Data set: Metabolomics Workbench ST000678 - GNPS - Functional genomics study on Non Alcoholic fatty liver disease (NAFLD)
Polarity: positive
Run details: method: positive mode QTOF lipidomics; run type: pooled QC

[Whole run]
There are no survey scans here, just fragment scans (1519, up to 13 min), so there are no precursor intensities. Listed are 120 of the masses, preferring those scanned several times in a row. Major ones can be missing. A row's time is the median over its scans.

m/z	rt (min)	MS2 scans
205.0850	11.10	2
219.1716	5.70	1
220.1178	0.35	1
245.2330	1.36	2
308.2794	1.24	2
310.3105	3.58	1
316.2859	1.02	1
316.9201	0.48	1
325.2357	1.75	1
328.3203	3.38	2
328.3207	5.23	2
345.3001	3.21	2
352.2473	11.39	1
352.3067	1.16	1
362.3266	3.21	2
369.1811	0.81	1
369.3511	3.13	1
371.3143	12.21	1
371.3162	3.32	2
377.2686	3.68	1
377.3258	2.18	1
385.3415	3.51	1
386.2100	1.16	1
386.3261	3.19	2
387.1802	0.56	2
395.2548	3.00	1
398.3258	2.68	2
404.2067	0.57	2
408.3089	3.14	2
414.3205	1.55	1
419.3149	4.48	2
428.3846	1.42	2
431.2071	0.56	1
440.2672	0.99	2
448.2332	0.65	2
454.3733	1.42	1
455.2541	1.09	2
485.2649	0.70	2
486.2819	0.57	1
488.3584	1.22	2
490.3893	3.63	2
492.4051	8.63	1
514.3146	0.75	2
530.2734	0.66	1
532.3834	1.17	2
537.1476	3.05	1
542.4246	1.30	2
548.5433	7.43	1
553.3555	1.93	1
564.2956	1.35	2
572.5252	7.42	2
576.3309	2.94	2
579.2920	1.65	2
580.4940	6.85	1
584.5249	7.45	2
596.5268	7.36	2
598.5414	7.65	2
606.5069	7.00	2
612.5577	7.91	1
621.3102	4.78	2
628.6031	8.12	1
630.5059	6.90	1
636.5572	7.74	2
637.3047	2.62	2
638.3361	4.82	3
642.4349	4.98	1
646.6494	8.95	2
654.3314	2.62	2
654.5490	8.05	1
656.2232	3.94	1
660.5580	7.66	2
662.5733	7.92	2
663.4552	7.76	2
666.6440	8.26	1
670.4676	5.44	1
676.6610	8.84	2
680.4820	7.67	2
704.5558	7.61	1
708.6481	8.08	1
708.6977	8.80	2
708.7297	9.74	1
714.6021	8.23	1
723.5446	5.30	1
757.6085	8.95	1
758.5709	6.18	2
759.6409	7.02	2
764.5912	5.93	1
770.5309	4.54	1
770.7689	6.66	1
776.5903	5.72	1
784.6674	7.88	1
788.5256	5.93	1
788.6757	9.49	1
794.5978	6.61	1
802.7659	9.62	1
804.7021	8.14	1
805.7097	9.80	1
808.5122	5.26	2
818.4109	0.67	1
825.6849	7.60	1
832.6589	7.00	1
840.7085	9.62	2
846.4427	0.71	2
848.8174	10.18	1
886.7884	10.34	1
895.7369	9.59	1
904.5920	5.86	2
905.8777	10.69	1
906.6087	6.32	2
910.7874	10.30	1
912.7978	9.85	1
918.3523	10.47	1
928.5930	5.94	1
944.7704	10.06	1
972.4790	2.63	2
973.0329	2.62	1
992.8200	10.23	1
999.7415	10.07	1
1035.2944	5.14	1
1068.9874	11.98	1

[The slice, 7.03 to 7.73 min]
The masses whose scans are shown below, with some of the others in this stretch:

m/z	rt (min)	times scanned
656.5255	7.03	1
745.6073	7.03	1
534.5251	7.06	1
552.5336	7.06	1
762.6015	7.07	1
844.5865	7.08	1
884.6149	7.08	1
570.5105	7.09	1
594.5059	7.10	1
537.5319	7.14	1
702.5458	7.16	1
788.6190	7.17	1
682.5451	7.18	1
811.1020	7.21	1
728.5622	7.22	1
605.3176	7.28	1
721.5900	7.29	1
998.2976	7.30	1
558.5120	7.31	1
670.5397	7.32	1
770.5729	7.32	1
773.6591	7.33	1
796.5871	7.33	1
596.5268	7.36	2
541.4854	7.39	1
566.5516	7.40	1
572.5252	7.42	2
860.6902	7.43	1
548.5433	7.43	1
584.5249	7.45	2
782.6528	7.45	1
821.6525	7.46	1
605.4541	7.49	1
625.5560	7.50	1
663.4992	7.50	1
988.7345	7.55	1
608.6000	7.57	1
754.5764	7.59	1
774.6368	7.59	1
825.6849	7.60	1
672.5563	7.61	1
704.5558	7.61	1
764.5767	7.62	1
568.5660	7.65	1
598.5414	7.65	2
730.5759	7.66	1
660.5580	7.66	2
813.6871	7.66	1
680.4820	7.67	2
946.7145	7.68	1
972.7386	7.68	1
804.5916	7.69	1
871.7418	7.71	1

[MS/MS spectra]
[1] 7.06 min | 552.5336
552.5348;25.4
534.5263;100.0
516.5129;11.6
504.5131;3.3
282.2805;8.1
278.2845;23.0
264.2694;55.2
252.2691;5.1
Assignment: ceramide; Cer 35:1;O2; C35H69NO3; [M+H]+. Only the total of carbons and double bonds is known.
Annotated peaks:
  252.2691 = C17H34N+
  264.2694 = C18H34N+
  278.2845 = C19H36N+
  282.2805 = C18H36NO+
  516.5129 = C35H66NO+ loss of 2 H2O
  534.5263 = C35H68NO2+ loss of H2O
  552.5348 = C35H70NO3+ (precursor)

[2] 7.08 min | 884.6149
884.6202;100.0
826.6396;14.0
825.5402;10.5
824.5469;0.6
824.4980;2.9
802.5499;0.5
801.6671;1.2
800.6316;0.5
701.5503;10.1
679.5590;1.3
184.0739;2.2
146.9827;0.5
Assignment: Composition C50H88NNaO8P+; not identified further. Class: Glycerophospholipids.
Annotated peaks:
  825.5402 = C47H79NaO8P+ loss of C3H9N
  884.6202 = C50H88NNaO8P+ (precursor)

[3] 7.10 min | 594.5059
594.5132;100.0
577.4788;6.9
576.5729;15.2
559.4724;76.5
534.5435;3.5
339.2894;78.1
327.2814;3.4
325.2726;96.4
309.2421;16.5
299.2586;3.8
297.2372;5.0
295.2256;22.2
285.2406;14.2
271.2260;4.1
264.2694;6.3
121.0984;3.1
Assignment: Best ion formula, uncertain: C36H68NO5+.
Annotated peaks:
  264.2694 = C18H34N+
  271.2260 = C16H31O3+
  285.2406 = C17H33O3+
  295.2256 = C18H31O3+
  309.2421 = C19H33O3+
  325.2726 = C20H37O3+
  339.2894 = C21H39O3+
  559.4724 = C36H63O4+ loss of H2O + NH3
  577.4788 = C36H65O5+ loss of NH3
  594.5132 = C36H68NO5+ (precursor)

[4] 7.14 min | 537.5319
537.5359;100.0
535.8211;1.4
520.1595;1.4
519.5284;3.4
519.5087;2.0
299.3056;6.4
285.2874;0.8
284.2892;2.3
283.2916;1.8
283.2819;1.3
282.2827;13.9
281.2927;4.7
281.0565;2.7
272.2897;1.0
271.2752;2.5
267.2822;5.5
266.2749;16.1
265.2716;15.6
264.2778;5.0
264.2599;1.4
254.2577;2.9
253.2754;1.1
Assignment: Best ion formula, uncertain: C34H69N2O2+. A better scan would help confirm this.

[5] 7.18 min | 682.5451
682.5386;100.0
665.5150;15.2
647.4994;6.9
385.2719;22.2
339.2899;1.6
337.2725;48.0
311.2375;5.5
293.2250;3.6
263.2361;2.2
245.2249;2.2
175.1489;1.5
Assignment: Best ion formula, uncertain: C43H72NO5+.
Annotated peaks:
  245.2249 = C18H29+
  263.2361 = C18H31O+
  293.2250 = C22H29+
  311.2375 = C22H31O+
  337.2725 = C21H37O3+
  385.2719 = C25H37O3+
  647.4994 = C43H67O4+ loss of H2O + NH3
  665.5150 = C43H69O5+ loss of NH3
  682.5386 = C43H72NO5+ (precursor)

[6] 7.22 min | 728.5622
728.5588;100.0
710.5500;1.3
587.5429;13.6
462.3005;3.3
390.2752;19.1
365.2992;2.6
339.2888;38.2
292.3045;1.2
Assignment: [M+H]+ of PE O-36:3, C41H78NO7P.
Annotated peaks:
  339.2888 = C21H39O3+
  390.2752 = C20H41NO4P+
  462.3005 = C23H45NO6P+
  587.5429 = C39H71O3+
  728.5588 = C41H79NO7P+ (precursor)

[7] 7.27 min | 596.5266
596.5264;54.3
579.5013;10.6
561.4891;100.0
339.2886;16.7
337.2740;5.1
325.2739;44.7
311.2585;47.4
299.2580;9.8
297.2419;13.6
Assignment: Level 3: DG 33:2 | C36H66O5 | [M+NH4]+. Sum composition; the individual chains are not resolved.
Annotated peaks:
  297.2419 = C18H33O3+
  299.2580 = C18H35O3+
  311.2585 = C19H35O3+
  325.2739 = C20H37O3+
  337.2740 = C21H37O3+
  339.2886 = C21H39O3+
  561.4891 = C36H65O4+ loss of H2O + NH3
  579.5013 = C36H67O5+ loss of NH3
  596.5264 = C36H70NO5+ (precursor)

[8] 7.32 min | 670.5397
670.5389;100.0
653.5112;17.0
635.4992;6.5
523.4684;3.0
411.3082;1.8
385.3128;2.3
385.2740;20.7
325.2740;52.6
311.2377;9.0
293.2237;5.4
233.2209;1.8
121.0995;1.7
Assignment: [M+NH4]+ of DG 17:1_22:6, C42H68O5 (rule-based lipid annotation).
Annotated peaks:
  311.2377 = C22H31O+
  325.2740 = C20H37O3+
  385.2740 = C25H37O3+
  385.3128 = C26H41O2+
  523.4684 = C33H63O4+
  635.4992 = C42H67O4+ loss of H2O + NH3
  653.5112 = C42H69O5+ loss of NH3
  670.5389 = C42H72NO5+ (precursor)

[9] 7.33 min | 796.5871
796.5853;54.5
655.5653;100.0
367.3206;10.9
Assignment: Composition C45H83NO8P+; not identified further. Class: Glycerophospholipids.
Annotated peaks:
  367.3206 = C23H43O3+
  655.5653 = C43H75O4+
  796.5853 = C45H83NO8P+ (precursor)

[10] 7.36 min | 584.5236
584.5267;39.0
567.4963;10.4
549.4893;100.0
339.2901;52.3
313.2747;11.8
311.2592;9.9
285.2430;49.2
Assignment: The fragments point to diacylglycerol: DG 14:0_18:1, C35H66O5, [M+NH4]+.
Annotated peaks:
  285.2430 = C17H33O3+
  311.2592 = C19H35O3+
  313.2747 = C19H37O3+
  339.2901 = C21H39O3+
  549.4893 = C35H65O4+ loss of H2O + NH3
  567.4963 = C35H67O5+ loss of NH3
  584.5267 = C35H70NO5+ (precursor)

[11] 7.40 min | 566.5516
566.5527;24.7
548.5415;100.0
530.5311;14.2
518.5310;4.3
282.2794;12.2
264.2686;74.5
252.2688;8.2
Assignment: Level 3: Cer 18:1;O2/18:0 | C36H71NO3 | [M+H]+. Double-bond positions are not determined.
Annotated peaks:
  252.2688 = C17H34N+
  264.2686 = C18H34N+
  282.2794 = C18H36NO+
  518.5310 = C35H68NO+ loss of CH4O2
  530.5311 = C36H68NO+ loss of 2 H2O
  548.5415 = C36H70NO2+ loss of H2O
  566.5527 = C36H72NO3+ (precursor)

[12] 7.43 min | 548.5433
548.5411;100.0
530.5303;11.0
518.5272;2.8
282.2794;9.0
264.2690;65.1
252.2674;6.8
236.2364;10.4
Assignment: Comes out with scan 11, and the two masses fit one molecule, C36H71NO3, as [M+H]+ there and [M+H-H2O]+ here. So this ion is probably C36H70NO2+.
Annotated peaks:
  236.2364 = C16H30N+
  252.2674 = C17H34N+
  264.2690 = C18H34N+
  282.2794 = C18H36NO+
  518.5272 = C35H68NO+ loss of CH2O
  530.5303 = C36H68NO+ loss of H2O
  548.5411 = C36H70NO2+ (precursor)

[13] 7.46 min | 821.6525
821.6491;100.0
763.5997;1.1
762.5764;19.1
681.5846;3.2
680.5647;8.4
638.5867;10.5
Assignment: Ion C46H91N2NaO6P+, likely [M+Na]+ of C46H91N2O6P; structure open. Class: Sphingolipids.
Annotated peaks:
  762.5764 = C43H82NNaO6P+ loss of C3H9N
  763.5997 = C44H85NaO6P+ loss of C2H6N2
  821.6491 = C46H91N2NaO6P+ (precursor)

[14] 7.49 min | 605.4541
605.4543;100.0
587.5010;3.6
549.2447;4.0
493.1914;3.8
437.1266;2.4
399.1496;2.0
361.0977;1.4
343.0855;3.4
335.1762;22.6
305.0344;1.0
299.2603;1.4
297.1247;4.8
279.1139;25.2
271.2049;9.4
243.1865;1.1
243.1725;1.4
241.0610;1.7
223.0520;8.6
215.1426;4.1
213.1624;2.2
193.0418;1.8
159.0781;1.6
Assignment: Elutes with scan 10, and the two masses fit one molecule, C35H66O5, as [M+NH4]+ there and [M+K]+ here. That would make the ion C35H66KO5+.
Annotated peaks:
  193.0418 = C12H10K+
  213.1624 = C16H21+
  215.1426 = C15H19O+
  223.0520 = C13H12KO+
  241.0610 = C13H14KO2+
  243.1725 = C17H23O+
  271.2049 = C19H27O+
  279.1139 = C17H20KO+
  297.1247 = C17H22KO2+
  299.2603 = C18H35O3+
  605.4543 = C35H66KO5+ (precursor)

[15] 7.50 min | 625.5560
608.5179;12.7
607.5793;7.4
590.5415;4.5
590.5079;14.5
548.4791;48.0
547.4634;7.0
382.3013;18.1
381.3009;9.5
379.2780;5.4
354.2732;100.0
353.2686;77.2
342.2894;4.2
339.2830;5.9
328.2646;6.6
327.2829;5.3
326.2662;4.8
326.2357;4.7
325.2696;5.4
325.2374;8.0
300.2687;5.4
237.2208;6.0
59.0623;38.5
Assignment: Best ion formula, uncertain: C37H73N2O5+. Another ion of the same compound would help confirm this.

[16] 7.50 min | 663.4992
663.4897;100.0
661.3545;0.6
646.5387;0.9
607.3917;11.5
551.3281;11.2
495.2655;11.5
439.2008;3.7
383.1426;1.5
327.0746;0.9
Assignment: Composition C41H68NaO5+; not identified further. Another ion of the same compound would help confirm this.

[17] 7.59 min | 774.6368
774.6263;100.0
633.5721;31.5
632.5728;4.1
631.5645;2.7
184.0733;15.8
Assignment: ether phosphatidylcholine; PC O-36:1; C44H88NO7P; [M+H]+. Only the total of carbons and double bonds is known.
Annotated peaks:
  184.0733 = C5H15NO4P+
  631.5645 = C41H75O4+
  632.5728 = C37H79NO4P+

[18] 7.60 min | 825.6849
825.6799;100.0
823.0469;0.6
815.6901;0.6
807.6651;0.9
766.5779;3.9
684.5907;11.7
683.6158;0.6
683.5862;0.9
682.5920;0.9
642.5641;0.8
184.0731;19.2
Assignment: Composition C48H94N2O6P+; not identified further. Class: Sphingolipids.
Annotated peaks:
  184.0731 = C5H15NO4P+
  825.6799 = C48H94N2O6P+ (precursor)

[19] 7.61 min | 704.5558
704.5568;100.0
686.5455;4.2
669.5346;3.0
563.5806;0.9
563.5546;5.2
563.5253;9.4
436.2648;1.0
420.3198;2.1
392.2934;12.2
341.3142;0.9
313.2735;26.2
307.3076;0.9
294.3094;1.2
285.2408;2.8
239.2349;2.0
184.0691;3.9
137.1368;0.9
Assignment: Ion C39H79NO7P+, likely [M+H]+ of C39H78NO7P; structure open. Class: Glycerophospholipids.
Annotated peaks:
  239.2349 = C16H31O+
  285.2408 = C17H33O3+
  313.2735 = C19H37O3+
  392.2934 = C20H43NO4P+
  686.5455 = C39H77NO6P+ loss of H2O
  704.5568 = C39H79NO7P+ (precursor)

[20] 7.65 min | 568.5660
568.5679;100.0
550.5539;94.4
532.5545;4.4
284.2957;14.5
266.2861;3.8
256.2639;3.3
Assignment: [M+H]+ of Cer 36:0;O2, C36H73NO3; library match, given at the level the spectrum supports. Belongs to ceramide.
Annotated peaks:
  256.2639 = C16H34NO+
  266.2861 = C18H36N+
  284.2957 = C18H38NO+
  550.5539 = C36H72NO2+ loss of H2O
  568.5679 = C36H74NO3+ (precursor)

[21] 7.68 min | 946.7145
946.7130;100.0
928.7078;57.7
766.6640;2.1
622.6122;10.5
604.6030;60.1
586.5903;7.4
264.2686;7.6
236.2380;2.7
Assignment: Ion C52H100NO13+, likely [M+H]+ of C52H99NO13; structure open. Class: Sphingolipids.
Annotated peaks:
  236.2380 = C16H30N+
  264.2686 = C18H34N+
  586.5903 = C40H76NO+
  604.6030 = C40H78NO2+
  622.6122 = C40H80NO3+
  928.7078 = C52H98NO12+ loss of H2O
  946.7130 = C52H100NO13+ (precursor)

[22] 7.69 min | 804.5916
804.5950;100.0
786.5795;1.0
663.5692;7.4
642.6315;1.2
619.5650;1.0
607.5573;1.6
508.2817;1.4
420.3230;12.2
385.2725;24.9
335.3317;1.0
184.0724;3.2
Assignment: Composition C47H83NO7P+; not identified further. Class: Glycerophospholipids.
Annotated peaks:
  184.0724 = C5H15NO4P+
  335.3317 = C23H43O+
  508.2817 = C27H43NO6P+
  619.5650 = C40H75O4+
  786.5795 = C47H81NO6P+ loss of H2O
  804.5950 = C47H83NO7P+ (precursor)

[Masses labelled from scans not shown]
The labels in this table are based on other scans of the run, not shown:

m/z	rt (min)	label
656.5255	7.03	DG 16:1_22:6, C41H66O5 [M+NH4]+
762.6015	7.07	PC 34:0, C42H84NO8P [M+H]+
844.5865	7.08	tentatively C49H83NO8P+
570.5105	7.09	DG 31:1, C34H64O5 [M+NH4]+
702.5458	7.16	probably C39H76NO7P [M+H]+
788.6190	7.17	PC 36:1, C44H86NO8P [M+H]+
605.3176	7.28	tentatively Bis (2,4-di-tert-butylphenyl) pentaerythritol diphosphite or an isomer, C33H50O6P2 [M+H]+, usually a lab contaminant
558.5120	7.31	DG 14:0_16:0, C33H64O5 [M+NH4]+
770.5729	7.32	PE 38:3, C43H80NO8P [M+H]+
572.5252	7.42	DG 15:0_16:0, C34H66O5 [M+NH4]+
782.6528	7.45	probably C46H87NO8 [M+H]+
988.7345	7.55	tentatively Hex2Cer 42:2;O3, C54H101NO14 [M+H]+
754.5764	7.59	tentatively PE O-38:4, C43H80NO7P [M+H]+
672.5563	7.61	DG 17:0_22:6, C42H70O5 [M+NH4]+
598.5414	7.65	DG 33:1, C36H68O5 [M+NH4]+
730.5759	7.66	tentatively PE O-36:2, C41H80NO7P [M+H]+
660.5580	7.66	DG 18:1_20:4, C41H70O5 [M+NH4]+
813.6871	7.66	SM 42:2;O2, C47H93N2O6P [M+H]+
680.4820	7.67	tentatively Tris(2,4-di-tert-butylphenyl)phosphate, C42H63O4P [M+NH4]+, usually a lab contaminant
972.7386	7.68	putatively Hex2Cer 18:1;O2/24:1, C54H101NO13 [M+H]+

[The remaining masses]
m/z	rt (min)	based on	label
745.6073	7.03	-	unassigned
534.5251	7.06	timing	probably [M+H-H2O]+ of the molecule that gives 552.5336 (Cer 35:1;O2)
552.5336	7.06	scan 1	Cer 35:1;O2, C35H69NO3 [M+H]+
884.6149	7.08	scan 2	C50H88NNaO8P+
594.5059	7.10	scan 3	tentatively C36H68NO5+
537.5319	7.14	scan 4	tentatively C34H69N2O2+
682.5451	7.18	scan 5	tentatively C43H72NO5+
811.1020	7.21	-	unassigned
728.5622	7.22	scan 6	PE O-36:3, C41H78NO7P [M+H]+
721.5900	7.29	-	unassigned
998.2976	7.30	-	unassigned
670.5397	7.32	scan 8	DG 17:1_22:6, C42H68O5 [M+NH4]+
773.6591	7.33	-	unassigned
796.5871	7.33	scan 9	C45H83NO8P+
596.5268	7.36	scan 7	DG 33:2, C36H66O5 [M+NH4]+
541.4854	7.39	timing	probably [M+H]+ of the molecule that gives 558.5120 (DG 14:0_16:0)
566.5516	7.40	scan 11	Cer 18:1;O2/18:0, C36H71NO3 [M+H]+
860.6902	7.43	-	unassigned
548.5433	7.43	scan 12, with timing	probably [M+H-H2O]+ of the molecule that gives 566.5516 (Cer 18:1;O2/18:0)
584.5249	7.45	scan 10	DG 14:0_18:1, C35H66O5 [M+NH4]+
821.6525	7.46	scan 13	probably C46H91N2O6P [M+Na]+
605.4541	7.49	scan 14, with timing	probably [M+K]+ of the molecule that gives 584.5249 (DG 14:0_18:1)
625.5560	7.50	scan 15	tentatively C37H73N2O5+
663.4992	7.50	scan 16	probably C41H68NaO5+
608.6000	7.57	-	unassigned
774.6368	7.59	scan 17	PC O-36:1, C44H88NO7P [M+H]+
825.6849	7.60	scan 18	C48H94N2O6P+
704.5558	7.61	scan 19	probably C39H78NO7P [M+H]+
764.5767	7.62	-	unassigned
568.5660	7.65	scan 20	putatively Cer 36:0;O2, C36H73NO3 [M+H]+
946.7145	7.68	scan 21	probably C52H99NO13 [M+H]+
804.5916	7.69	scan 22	C47H83NO7P+
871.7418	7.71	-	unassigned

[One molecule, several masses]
- At 7.06 min, 2 masses probably come from one molecule, Cer 35:1;O2 (C35H69NO3): 552.5336 [M+H]+ and 534.5251 [M+H-H2O]+.
- At 7.31 min, 2 masses probably come from one molecule, DG 14:0_16:0 (C33H64O5): 558.5120 [M+NH4]+ and 541.4854 [M+H]+.
- At 7.40 min, 2 masses probably come from one molecule, Cer 18:1;O2/18:0 (C36H71NO3): 566.5516 [M+H]+ and 548.5433 [M+H-H2O]+.
- At 7.45 min, 2 masses probably come from one molecule, DG 14:0_18:1 (C35H66O5): 584.5249 [M+NH4]+ and 605.4541 [M+K]+.